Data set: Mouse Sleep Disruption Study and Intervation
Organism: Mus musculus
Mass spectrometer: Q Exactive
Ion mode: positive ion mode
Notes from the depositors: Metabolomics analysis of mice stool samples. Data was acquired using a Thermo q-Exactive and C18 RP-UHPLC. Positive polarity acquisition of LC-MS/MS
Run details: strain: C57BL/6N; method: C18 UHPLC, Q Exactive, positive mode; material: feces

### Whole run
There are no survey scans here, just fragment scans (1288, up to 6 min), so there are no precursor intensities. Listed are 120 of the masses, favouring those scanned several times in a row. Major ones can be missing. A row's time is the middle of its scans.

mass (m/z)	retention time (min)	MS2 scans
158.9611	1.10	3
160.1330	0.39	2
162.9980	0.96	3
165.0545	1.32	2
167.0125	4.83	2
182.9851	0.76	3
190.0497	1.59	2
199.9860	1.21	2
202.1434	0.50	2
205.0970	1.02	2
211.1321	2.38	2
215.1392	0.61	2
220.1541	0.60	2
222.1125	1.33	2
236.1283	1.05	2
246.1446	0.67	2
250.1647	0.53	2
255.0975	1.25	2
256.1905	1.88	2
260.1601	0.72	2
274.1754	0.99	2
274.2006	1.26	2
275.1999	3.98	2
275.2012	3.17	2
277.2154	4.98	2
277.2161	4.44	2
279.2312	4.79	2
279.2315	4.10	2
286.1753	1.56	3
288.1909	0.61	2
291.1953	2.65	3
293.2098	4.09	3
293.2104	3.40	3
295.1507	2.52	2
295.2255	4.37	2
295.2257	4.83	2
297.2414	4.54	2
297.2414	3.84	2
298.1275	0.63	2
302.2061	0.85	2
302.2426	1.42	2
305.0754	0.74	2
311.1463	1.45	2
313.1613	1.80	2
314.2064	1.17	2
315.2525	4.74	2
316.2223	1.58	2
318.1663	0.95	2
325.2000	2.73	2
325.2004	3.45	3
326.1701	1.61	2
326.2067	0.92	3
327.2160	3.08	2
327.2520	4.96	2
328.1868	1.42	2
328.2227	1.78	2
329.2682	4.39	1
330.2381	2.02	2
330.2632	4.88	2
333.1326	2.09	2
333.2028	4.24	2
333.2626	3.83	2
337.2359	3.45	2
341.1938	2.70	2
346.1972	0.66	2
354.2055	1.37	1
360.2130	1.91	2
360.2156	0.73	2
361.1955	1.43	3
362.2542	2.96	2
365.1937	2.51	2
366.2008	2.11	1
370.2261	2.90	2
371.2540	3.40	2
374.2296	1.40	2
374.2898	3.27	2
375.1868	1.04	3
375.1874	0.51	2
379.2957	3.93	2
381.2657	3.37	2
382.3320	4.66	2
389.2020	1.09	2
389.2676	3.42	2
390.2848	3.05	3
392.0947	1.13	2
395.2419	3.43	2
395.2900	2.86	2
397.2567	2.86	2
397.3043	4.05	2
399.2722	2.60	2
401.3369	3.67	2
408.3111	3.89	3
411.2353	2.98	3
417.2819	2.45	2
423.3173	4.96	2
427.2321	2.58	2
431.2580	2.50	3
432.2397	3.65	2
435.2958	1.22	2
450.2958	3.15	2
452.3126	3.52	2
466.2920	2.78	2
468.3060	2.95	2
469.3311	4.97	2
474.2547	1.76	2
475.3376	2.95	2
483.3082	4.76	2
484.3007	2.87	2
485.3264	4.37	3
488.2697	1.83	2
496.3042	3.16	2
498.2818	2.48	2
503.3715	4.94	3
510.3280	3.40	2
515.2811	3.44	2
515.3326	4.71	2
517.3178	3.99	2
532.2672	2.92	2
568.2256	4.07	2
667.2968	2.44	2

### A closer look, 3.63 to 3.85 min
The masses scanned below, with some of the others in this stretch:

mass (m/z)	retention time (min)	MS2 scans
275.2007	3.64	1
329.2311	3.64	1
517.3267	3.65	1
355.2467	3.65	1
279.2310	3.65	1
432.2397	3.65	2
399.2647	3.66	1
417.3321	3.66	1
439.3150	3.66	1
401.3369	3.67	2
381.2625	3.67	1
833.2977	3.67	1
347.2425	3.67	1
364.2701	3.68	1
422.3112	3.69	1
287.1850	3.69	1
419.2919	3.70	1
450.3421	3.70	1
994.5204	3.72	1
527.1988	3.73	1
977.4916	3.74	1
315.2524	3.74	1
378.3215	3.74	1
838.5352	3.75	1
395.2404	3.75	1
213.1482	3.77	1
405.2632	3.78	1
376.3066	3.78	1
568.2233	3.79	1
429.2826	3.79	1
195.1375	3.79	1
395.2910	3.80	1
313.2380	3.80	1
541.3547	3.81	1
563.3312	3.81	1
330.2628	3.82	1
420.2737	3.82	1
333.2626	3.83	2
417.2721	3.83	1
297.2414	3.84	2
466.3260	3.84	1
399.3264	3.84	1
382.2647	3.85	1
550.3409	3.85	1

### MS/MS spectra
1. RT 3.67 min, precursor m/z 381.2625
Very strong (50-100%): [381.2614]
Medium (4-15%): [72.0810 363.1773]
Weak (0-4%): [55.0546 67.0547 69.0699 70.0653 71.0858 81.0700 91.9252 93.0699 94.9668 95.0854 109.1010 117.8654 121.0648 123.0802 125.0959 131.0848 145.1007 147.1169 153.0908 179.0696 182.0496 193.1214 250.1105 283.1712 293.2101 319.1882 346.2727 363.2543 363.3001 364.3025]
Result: Mass differences fit H2O to 363.2543. Small ions: 147.1169 C11H15+, 145.1007 C11H13+, 109.1010 C8H13+, 95.0854 C7H11+, 93.0699 C7H9+, 81.0700 C6H9+, 72.0810 C4H10N+, 71.0858 C5H11+, 70.0653 C4H8N+, 69.0699 C5H9+, 67.0547 C5H7+, 55.0546 C4H7+.

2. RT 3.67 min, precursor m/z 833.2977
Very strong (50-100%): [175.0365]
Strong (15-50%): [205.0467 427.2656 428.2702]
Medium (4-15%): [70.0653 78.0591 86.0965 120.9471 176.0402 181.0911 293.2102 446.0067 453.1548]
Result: Small ions: 86.0965 C5H12N+, 70.0653 C4H8N+.

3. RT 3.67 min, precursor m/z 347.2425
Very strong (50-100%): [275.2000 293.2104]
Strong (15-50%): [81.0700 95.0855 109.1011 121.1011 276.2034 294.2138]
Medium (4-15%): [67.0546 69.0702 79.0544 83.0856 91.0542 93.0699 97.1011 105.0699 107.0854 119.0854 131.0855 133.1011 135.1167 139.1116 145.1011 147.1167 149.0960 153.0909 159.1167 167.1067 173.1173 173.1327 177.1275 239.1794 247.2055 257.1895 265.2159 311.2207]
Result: C18H35O6+; most likely C18H34O6 as [M+H]+. No structure assigned. Likely class: Fatty Acyls.
Peaks: m/z 67.0546 C5H7+ | m/z 69.0702 C5H9+ | m/z 79.0544 C6H7+ | m/z 81.0700 C6H9+ | m/z 83.0856 C6H11+ | m/z 91.0542 C7H7+ | m/z 93.0699 C7H9+ | m/z 95.0855 C7H11+ | m/z 97.1011 C7H13+ | m/z 105.0699 C8H9+ | m/z 107.0854 C8H11+ | m/z 109.1011 C8H13+ | m/z 119.0854 C9H11+ | m/z 131.0855 C10H11+ | m/z 133.1011 C10H13+ | m/z 135.1167 C10H15+ | m/z 139.1116 C9H15O+ | m/z 145.1011 C11H13+ | m/z 147.1167 C11H15+ | m/z 149.0960 C10H13O+ | m/z 153.0909 C9H13O2+ | m/z 159.1167 C12H15+ | m/z 167.1067 C10H15O2+ | m/z 173.1173 C9H17O3+ | m/z 173.1327 C13H17+ | m/z 177.1275 C12H17O+ | m/z 247.2055 C17H27O+ | m/z 257.1895 C18H25O+ | m/z 265.2159 C17H29O2+ | m/z 275.2000 C18H27O2+ | m/z 293.2104 C18H29O3+ (loss of 3 H2O) | m/z 311.2207 C18H31O4+ (loss of 2 H2O)

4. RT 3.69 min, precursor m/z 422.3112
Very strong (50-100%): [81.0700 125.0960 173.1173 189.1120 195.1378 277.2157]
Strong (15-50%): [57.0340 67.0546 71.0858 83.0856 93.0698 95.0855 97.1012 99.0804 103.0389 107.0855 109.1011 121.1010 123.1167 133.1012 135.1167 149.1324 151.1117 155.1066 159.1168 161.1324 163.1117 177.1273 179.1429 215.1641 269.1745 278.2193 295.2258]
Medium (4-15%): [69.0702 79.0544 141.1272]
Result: Likely the lipid MG 18:1;O3 (C21H40O7, [M+NH4]+).
Peaks: m/z 57.0340 C3H5O+ | m/z 67.0546 C5H7+ | m/z 69.0702 C5H9+ | m/z 71.0858 C5H11+ | m/z 79.0544 C6H7+ | m/z 81.0700 C6H9+ | m/z 83.0856 C6H11+ | m/z 93.0698 C7H9+ | m/z 95.0855 C7H11+ | m/z 97.1012 C7H13+ | m/z 99.0804 C6H11O+ | m/z 103.0389 C4H7O3+ | m/z 107.0855 C8H11+ | m/z 109.1011 C8H13+ | m/z 123.1167 C9H15+ | m/z 125.0960 C8H13O+ | m/z 133.1012 C10H13+ | m/z 135.1167 C10H15+ | m/z 141.1272 C9H17O+ | m/z 149.1324 C11H17+ | m/z 151.1117 C10H15O+ | m/z 155.1066 C9H15O2+ | m/z 159.1168 C12H15+ | m/z 161.1324 C12H17+ | m/z 163.1117 C11H15O+ | m/z 173.1173 C9H17O3+ | m/z 177.1273 C12H17O+ | m/z 179.1429 C12H19O+ | m/z 189.1120 C9H17O4+ | m/z 195.1378 C12H19O2+ | m/z 215.1641 C12H23O3+ | m/z 277.2157 C18H29O2+ | m/z 295.2258 C18H31O3+

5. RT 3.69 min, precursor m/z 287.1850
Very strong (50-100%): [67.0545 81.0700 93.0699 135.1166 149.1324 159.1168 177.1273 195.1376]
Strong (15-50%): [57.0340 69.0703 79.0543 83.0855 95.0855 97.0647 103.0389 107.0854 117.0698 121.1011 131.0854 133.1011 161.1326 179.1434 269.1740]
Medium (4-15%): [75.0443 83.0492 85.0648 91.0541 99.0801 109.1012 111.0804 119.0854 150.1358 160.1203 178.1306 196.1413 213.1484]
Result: Ion formula C15H27O5+; adduct and structure open.
Peaks: m/z 57.0340 C3H5O+ | m/z 67.0545 C5H7+ | m/z 69.0703 C5H9+ | m/z 75.0443 C3H7O2+ | m/z 79.0543 C6H7+ | m/z 81.0700 C6H9+ | m/z 83.0492 C5H7O+ | m/z 83.0855 C6H11+ | m/z 85.0648 C5H9O+ | m/z 91.0541 C7H7+ | m/z 93.0699 C7H9+ | m/z 95.0855 C7H11+ | m/z 97.0647 C6H9O+ | m/z 99.0801 C6H11O+ | m/z 103.0389 C4H7O3+ | m/z 107.0854 C8H11+ | m/z 109.1012 C8H13+ | m/z 111.0804 C7H11O+ | m/z 117.0698 C9H9+ | m/z 119.0854 C9H11+ | m/z 131.0854 C10H11+ | m/z 133.1011 C10H13+ | m/z 135.1166 C10H15+ | m/z 149.1324 C11H17+ | m/z 159.1168 C12H15+ | m/z 161.1326 C12H17+ | m/z 177.1273 C12H17O+ | m/z 179.1434 C12H19O+ | m/z 195.1376 C12H19O2+ (loss of C3H8O3) | m/z 213.1484 C12H21O3+ (loss of C3H6O2) | m/z 269.1740 C15H25O4+ (loss of H2O)

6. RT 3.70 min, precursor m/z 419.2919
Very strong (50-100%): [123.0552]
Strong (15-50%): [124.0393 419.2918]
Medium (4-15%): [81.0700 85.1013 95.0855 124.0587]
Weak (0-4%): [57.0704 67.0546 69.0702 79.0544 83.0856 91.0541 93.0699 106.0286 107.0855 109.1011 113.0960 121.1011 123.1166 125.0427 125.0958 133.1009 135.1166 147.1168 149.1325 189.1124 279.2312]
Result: Small ions: 95.0855 C7H11+, 81.0700 C6H9+. Tentative formulas, best first: C24H39N2O4+, score 0.15.

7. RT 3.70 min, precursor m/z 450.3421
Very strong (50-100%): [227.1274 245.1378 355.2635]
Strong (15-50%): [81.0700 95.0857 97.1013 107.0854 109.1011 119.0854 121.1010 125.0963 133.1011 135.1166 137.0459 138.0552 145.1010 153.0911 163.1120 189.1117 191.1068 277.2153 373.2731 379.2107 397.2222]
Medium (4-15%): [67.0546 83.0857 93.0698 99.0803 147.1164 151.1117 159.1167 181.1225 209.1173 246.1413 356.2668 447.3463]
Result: Small ions: 159.1167 C12H15+, 147.1164 C11H15+, 145.1010 C11H13+, 135.1166 C10H15+, 133.1011 C10H13+, 119.0854 C9H11+, 109.1011 C8H13+, 107.0854 C8H11+, 97.1013 C7H13+, 95.0857 C7H11+, 93.0698 C7H9+, 83.0857 C6H11+, 81.0700 C6H9+, 67.0546 C5H7+.

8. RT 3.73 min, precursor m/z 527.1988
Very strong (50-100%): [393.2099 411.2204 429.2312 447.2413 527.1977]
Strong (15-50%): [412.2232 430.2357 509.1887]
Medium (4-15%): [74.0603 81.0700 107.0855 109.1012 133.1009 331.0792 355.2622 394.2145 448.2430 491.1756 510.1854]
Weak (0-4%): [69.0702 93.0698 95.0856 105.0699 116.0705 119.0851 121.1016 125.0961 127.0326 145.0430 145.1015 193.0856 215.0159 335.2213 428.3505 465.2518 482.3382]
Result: Mass differences fit H2O to 509.1887, SO3 to 447.2413. Small ions: 133.1009 C10H13+, 109.1012 C8H13+, 107.0855 C8H11+, 81.0700 C6H9+, 74.0603 C3H8NO+.

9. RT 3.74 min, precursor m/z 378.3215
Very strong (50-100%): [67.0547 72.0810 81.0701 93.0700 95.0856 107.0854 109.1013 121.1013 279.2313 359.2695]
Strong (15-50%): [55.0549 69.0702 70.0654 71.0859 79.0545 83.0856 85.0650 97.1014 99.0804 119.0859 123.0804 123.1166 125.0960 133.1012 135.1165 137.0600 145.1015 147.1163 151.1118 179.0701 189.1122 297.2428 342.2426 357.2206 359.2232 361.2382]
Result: Ion formula probably C20H44NO5+. This scan alone may not settle the call.
Peaks: m/z 55.0549 C4H7+ | m/z 67.0547 C5H7+ | m/z 69.0702 C5H9+ | m/z 71.0859 C5H11+ | m/z 79.0545 C6H7+ | m/z 81.0701 C6H9+ | m/z 83.0856 C6H11+ | m/z 85.0650 C5H9O+ | m/z 93.0700 C7H9+ | m/z 95.0856 C7H11+ | m/z 97.1014 C7H13+ | m/z 99.0804 C6H11O+ | m/z 107.0854 C8H11+ | m/z 109.1013 C8H13+ | m/z 119.0859 C9H11+ | m/z 123.0804 C8H11O+ | m/z 123.1166 C9H15+ | m/z 125.0960 C8H13O+ | m/z 133.1012 C10H13+ | m/z 135.1165 C10H15+ | m/z 137.0600 C8H9O2+ | m/z 145.1015 C11H13+ | m/z 147.1163 C11H15+ | m/z 151.1118 C10H15O+ | m/z 189.1122 C9H17O4+ | m/z 279.2313 C18H31O2+ | m/z 297.2428 C18H33O3+

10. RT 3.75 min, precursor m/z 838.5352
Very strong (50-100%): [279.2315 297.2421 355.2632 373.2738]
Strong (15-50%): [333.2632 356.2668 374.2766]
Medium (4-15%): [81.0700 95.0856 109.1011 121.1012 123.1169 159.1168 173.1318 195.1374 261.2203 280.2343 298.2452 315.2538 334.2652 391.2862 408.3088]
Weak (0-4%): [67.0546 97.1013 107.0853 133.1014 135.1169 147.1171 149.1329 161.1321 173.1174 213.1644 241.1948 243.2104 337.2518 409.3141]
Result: Small ions: 159.1168 C12H15+, 123.1169 C9H15+, 109.1011 C8H13+, 95.0856 C7H11+, 81.0700 C6H9+.

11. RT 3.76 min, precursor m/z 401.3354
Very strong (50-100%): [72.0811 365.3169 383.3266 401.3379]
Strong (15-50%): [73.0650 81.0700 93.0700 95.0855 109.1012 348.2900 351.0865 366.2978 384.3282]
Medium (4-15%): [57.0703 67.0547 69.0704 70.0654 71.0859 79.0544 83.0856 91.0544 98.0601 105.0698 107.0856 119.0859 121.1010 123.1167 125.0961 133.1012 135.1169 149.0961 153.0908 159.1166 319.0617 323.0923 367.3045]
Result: C22H45N2O4+; most likely C22H44N2O4 as [M+H]+. No structure assigned.
Peaks: m/z 57.0703 C4H9+ | m/z 67.0547 C5H7+ | m/z 69.0704 C5H9+ | m/z 70.0654 C4H8N+ | m/z 71.0859 C5H11+ | m/z 72.0811 C4H10N+ | m/z 73.0650 C4H9O+ | m/z 79.0544 C6H7+ | m/z 81.0700 C6H9+ | m/z 83.0856 C6H11+ | m/z 91.0544 C7H7+ | m/z 93.0700 C7H9+ | m/z 95.0855 C7H11+ | m/z 98.0601 C5H8NO+ | m/z 105.0698 C8H9+ | m/z 107.0856 C8H11+ | m/z 109.1012 C8H13+ | m/z 119.0859 C9H11+ | m/z 123.1167 C9H15+ | m/z 125.0961 C8H13O+ | m/z 133.1012 C10H13+ | m/z 135.1169 C10H15+ | m/z 149.0961 C10H13O+ | m/z 153.0908 C9H13O2+ | m/z 159.1166 C12H15+ | m/z 348.2900 C22H38NO2+ (loss of 2 H2O + NH3) | m/z 365.3169 C22H41N2O2+ (loss of 2 H2O) | m/z 366.2978 C22H40NO3+ (loss of H2O + NH3) | m/z 383.3266 C22H43N2O3+ (loss of H2O) | m/z 401.3379 C22H45N2O4+ (precursor)

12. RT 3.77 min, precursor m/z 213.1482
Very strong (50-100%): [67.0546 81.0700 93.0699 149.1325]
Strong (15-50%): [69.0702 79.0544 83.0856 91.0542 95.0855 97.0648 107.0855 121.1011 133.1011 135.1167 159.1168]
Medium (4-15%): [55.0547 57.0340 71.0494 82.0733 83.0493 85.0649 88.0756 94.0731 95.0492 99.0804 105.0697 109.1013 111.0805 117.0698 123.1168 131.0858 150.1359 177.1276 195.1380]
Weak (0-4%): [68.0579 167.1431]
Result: Ion formula C12H21O3+; adduct and structure open.
Peaks: m/z 55.0547 C4H7+ | m/z 57.0340 C3H5O+ | m/z 67.0546 C5H7+ | m/z 69.0702 C5H9+ | m/z 71.0494 C4H7O+ | m/z 79.0544 C6H7+ | m/z 81.0700 C6H9+ | m/z 83.0493 C5H7O+ | m/z 83.0856 C6H11+ | m/z 85.0649 C5H9O+ | m/z 91.0542 C7H7+ | m/z 93.0699 C7H9+ | m/z 95.0492 C6H7O+ | m/z 95.0855 C7H11+ | m/z 97.0648 C6H9O+ | m/z 99.0804 C6H11O+ | m/z 105.0697 C8H9+ | m/z 107.0855 C8H11+ | m/z 109.1013 C8H13+ | m/z 111.0805 C7H11O+ | m/z 117.0698 C9H9+ | m/z 123.1168 C9H15+ (loss of C3H6O3) | m/z 131.0858 C10H11+ | m/z 133.1011 C10H13+ | m/z 135.1167 C10H15+ (loss of C2H6O3) | m/z 149.1325 C11H17+ (loss of CH2O2 + H2O) | m/z 159.1168 C12H15+ (loss of 3 H2O) | m/z 177.1276 C12H17O+ (loss of 2 H2O) | m/z 195.1380 C12H19O2+ (loss of H2O)

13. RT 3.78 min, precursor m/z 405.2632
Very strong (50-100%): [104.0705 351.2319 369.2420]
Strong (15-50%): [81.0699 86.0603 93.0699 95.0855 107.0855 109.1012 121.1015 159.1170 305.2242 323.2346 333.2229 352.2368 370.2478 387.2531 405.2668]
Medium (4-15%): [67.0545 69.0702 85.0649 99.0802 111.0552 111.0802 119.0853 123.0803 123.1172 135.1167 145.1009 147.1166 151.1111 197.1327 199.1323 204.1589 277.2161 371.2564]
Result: Ion formula C24H37O5+; adduct and structure open.
Peaks: m/z 67.0545 C5H7+ | m/z 69.0702 C5H9+ | m/z 81.0699 C6H9+ | m/z 85.0649 C5H9O+ | m/z 93.0699 C7H9+ | m/z 95.0855 C7H11+ | m/z 99.0802 C6H11O+ | m/z 107.0855 C8H11+ | m/z 109.1012 C8H13+ | m/z 111.0802 C7H11O+ | m/z 119.0853 C9H11+ | m/z 123.0803 C8H11O+ | m/z 123.1172 C9H15+ | m/z 135.1167 C10H15+ | m/z 145.1009 C11H13+ | m/z 147.1166 C11H15+ | m/z 151.1111 C10H15O+ | m/z 159.1170 C12H15+ | m/z 197.1327 C15H17+ | m/z 199.1323 C11H19O3+ | m/z 277.2161 C18H29O2+ | m/z 305.2242 C23H29+ | m/z 323.2346 C23H31O+ | m/z 333.2229 C24H29O+ | m/z 351.2319 C24H31O2+ (loss of 3 H2O) | m/z 369.2420 C24H33O3+ (loss of 2 H2O) | m/z 387.2531 C24H35O4+ (loss of H2O) | m/z 405.2668 C24H37O5+ (precursor)

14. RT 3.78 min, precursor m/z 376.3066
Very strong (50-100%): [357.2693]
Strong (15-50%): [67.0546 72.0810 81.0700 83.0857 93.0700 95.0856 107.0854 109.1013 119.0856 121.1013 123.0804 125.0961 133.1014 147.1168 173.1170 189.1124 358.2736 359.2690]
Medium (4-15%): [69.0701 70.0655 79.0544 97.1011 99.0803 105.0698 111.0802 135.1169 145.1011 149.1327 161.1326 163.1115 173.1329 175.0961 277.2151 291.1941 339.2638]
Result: Small ions: 173.1329 C13H17+, 161.1326 C12H17+, 149.1327 C11H17+, 147.1168 C11H15+, 145.1011 C11H13+, 135.1169 C10H15+, 133.1014 C10H13+, 119.0856 C9H11+, 109.1013 C8H13+, 107.0854 C8H11+, 105.0698 C8H9+, 97.1011 C7H13+, 95.0856 C7H11+, 93.0700 C7H9+, 83.0857 C6H11+, 81.0700 C6H9+, 79.0544 C6H7+, 72.0810 C4H10N+, 70.0655 C4H8N+, 69.0701 C5H9+, 67.0546 C5H7+.

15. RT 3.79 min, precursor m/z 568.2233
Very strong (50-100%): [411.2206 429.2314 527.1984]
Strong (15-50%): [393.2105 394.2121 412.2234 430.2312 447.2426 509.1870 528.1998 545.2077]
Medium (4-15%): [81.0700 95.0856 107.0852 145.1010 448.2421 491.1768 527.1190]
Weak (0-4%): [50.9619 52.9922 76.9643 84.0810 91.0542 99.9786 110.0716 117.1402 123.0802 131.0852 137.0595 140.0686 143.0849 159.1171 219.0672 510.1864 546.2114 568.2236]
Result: Small ions: 107.0852 C8H11+, 95.0856 C7H11+.

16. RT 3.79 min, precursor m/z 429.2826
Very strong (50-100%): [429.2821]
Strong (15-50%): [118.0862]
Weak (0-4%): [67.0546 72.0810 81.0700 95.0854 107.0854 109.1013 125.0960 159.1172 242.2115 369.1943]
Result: Small ions: 118.0862 C5H12NO2+, 95.0854 C7H11+.

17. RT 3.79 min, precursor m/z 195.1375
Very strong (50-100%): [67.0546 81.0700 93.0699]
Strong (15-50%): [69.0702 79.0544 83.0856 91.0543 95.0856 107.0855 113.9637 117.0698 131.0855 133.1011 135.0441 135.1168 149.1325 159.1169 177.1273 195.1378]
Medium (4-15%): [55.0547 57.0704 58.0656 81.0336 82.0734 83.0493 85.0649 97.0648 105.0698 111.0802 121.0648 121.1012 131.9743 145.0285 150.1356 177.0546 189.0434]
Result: Ion formula C12H19O2+; adduct and structure open.
Peaks: m/z 55.0547 C4H7+ | m/z 57.0704 C4H9+ | m/z 67.0546 C5H7+ | m/z 69.0702 C5H9+ | m/z 79.0544 C6H7+ | m/z 81.0336 C5H5O+ | m/z 81.0700 C6H9+ | m/z 83.0493 C5H7O+ | m/z 83.0856 C6H11+ | m/z 85.0649 C5H9O+ | m/z 91.0543 C7H7+ | m/z 93.0699 C7H9+ | m/z 95.0856 C7H11+ | m/z 97.0648 C6H9O+ (loss of C6H10O) | m/z 105.0698 C8H9+ (loss of C4H10O2) | m/z 107.0855 C8H11+ (loss of C4H8O2) | m/z 111.0802 C7H11O+ (loss of C5H8O) | m/z 117.0698 C9H9+ | m/z 121.0648 C8H9O+ (loss of C4H10O) | m/z 131.0855 C10H11+ | m/z 133.1011 C10H13+ (loss of C2H6O2) | m/z 135.1168 C10H15+ (loss of C2H4O2) | m/z 149.1325 C11H17+ (loss of CH2O2) | m/z 159.1169 C12H15+ (loss of 2 H2O) | m/z 177.1273 C12H17O+ (loss of H2O) | m/z 195.1378 C12H19O2+ (precursor)

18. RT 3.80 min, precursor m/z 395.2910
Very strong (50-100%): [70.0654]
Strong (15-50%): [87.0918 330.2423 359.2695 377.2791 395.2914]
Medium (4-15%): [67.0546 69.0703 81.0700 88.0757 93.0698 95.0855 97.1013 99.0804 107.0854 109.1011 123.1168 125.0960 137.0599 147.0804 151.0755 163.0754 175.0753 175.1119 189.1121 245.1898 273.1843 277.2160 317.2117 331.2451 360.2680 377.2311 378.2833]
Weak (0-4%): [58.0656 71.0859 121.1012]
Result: C22H39N2O4+; most likely C22H38N2O4 as [M+H]+. No structure assigned.
Peaks: m/z 67.0546 C5H7+ | m/z 69.0703 C5H9+ | m/z 70.0654 C4H8N+ | m/z 81.0700 C6H9+ | m/z 87.0918 C4H11N2+ | m/z 88.0757 C4H10NO+ | m/z 93.0698 C7H9+ | m/z 95.0855 C7H11+ | m/z 97.1013 C7H13+ | m/z 99.0804 C6H11O+ | m/z 107.0854 C8H11+ | m/z 109.1011 C8H13+ | m/z 123.1168 C9H15+ | m/z 125.0960 C8H13O+ | m/z 137.0599 C8H9O2+ | m/z 147.0804 C10H11O+ | m/z 151.0755 C9H11O2+ | m/z 163.0754 C10H11O2+ | m/z 175.0753 C11H11O2+ | m/z 175.1119 C12H15O+ | m/z 189.1121 C9H17O4+ | m/z 245.1898 C17H25O+ | m/z 277.2160 C18H29O2+ | m/z 317.2117 C20H29O3+ | m/z 330.2423 C21H32NO2+ | m/z 359.2695 C22H35N2O2+ (loss of 2 H2O) | m/z 377.2791 C22H37N2O3+ (loss of H2O) | m/z 395.2914 C22H39N2O4+ (precursor)

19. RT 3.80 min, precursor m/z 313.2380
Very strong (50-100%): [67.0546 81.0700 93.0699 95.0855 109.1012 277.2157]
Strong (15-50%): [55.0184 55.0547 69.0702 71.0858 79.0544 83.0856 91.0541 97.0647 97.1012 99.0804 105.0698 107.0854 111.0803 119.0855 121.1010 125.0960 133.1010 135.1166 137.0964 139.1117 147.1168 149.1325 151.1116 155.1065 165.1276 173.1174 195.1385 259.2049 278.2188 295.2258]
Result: Ion formula C18H33O4+; adduct and structure open. This ion alone may not settle the call.
Peaks: m/z 55.0184 C3H3O+ | m/z 55.0547 C4H7+ | m/z 67.0546 C5H7+ | m/z 69.0702 C5H9+ | m/z 71.0858 C5H11+ | m/z 79.0544 C6H7+ | m/z 81.0700 C6H9+ | m/z 83.0856 C6H11+ | m/z 91.0541 C7H7+ | m/z 93.0699 C7H9+ | m/z 95.0855 C7H11+ | m/z 97.0647 C6H9O+ | m/z 97.1012 C7H13+ | m/z 99.0804 C6H11O+ | m/z 105.0698 C8H9+ | m/z 107.0854 C8H11+ | m/z 109.1012 C8H13+ | m/z 111.0803 C7H11O+ | m/z 119.0855 C9H11+ | m/z 125.0960 C8H13O+ | m/z 133.1010 C10H13+ | m/z 135.1166 C10H15+ | m/z 137.0964 C9H13O+ | m/z 139.1117 C9H15O+ | m/z 147.1168 C11H15+ | m/z 149.1325 C11H17+ | m/z 151.1116 C10H15O+ | m/z 155.1065 C9H15O2+ | m/z 165.1276 C11H17O+ | m/z 173.1174 C9H17O3+ | m/z 195.1385 C12H19O2+ | m/z 259.2049 C18H27O+ (loss of 3 H2O) | m/z 277.2157 C18H29O2+ (loss of 2 H2O) | m/z 295.2258 C18H31O3+ (loss of H2O)

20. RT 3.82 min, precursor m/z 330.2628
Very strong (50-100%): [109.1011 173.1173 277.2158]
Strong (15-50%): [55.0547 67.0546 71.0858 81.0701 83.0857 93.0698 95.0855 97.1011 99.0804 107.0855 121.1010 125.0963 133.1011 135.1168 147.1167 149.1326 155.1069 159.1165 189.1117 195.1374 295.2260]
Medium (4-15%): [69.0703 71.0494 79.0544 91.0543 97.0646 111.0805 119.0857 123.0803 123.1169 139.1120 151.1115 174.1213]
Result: Tentatively the lipid FA 18:2;O2 (C18H32O4, [M+NH4]+).
Peaks: m/z 55.0547 C4H7+ | m/z 67.0546 C5H7+ | m/z 69.0703 C5H9+ | m/z 71.0494 C4H7O+ | m/z 71.0858 C5H11+ | m/z 79.0544 C6H7+ | m/z 81.0701 C6H9+ | m/z 83.0857 C6H11+ | m/z 91.0543 C7H7+ | m/z 93.0698 C7H9+ | m/z 95.0855 C7H11+ | m/z 97.0646 C6H9O+ | m/z 97.1011 C7H13+ | m/z 99.0804 C6H11O+ | m/z 107.0855 C8H11+ | m/z 109.1011 C8H13+ | m/z 111.0805 C7H11O+ | m/z 119.0857 C9H11+ | m/z 123.0803 C8H11O+ | m/z 123.1169 C9H15+ | m/z 125.0963 C8H13O+ | m/z 133.1011 C10H13+ | m/z 135.1168 C10H15+ | m/z 139.1120 C9H15O+ | m/z 147.1167 C11H15+ | m/z 149.1326 C11H17+ | m/z 151.1115 C10H15O+ | m/z 155.1069 C9H15O2+ | m/z 159.1165 C12H15+ | m/z 173.1173 C9H17O3+ | m/z 189.1117 C9H17O4+ | m/z 277.2158 C18H29O2+ (loss of 2 H2O + NH3) | m/z 295.2260 C18H31O3+ (loss of H2O + NH3)

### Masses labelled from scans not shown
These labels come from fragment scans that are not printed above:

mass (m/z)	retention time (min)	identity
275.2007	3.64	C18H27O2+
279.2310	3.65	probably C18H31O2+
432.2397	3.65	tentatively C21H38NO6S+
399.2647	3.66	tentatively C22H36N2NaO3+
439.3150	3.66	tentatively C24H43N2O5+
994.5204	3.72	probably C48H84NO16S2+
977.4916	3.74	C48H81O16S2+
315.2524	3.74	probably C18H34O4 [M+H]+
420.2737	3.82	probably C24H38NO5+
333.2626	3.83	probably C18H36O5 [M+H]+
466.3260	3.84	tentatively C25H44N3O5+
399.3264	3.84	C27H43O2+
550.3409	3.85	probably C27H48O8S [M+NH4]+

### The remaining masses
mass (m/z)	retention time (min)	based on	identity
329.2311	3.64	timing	probably [M+H-H2O]+ of the molecule that gives 347.2425 (C18H34O6)
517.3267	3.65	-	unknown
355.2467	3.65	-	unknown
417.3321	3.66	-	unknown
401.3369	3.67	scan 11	probably C22H44N2O4 [M+H]+
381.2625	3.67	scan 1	unknown
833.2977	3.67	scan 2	unknown
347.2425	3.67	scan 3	probably C18H34O6 [M+H]+
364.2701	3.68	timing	probably [M+NH4]+ of the molecule that gives 347.2425 (C18H34O6)
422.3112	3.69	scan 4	likely MG 18:1;O3, C21H40O7 [M+NH4]+
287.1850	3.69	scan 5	C15H27O5+
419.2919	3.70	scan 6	unknown
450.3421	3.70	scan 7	unknown
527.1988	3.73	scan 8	unknown
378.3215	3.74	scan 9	tentatively C20H44NO5+
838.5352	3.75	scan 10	unknown
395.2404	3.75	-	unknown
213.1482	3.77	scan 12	C12H21O3+
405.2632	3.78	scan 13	C24H37O5+
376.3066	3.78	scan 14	unknown
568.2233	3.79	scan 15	unknown
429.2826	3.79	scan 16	unknown
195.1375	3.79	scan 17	C12H19O2+
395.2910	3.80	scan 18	probably C22H38N2O4 [M+H]+
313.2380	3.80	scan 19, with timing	probably [M+H]+ of the molecule that gives 330.2628 (tentatively FA 18:2;O2)
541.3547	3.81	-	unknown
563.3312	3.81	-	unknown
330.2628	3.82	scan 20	tentatively FA 18:2;O2, C18H32O4 [M+NH4]+
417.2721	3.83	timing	probably [M+Na]+ of the molecule that gives 395.2910 (C22H38N2O4)
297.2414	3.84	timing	probably [M+H-2H2O]+ of the molecule that gives 333.2626 (C18H36O5)
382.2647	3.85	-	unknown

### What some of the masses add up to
- At 3.67 min, 3 masses probably come from one molecule, C18H34O6: 347.2425 [M+H]+, 364.2701 [M+NH4]+ and 329.2311 [M+H-H2O]+.
- At 3.80 min, 2 masses probably come from one molecule, C22H38N2O4: 395.2910 [M+H]+ and 417.2721 [M+Na]+.
- At 3.82 min, 2 masses probably come from one molecule, tentatively FA 18:2;O2 (C18H32O4): 330.2628 [M+NH4]+ and 313.2380 [M+H]+.
- At 3.83 min, 2 masses probably come from one molecule, C18H36O5: 333.2626 [M+H]+ and 297.2414 [M+H-2H2O]+.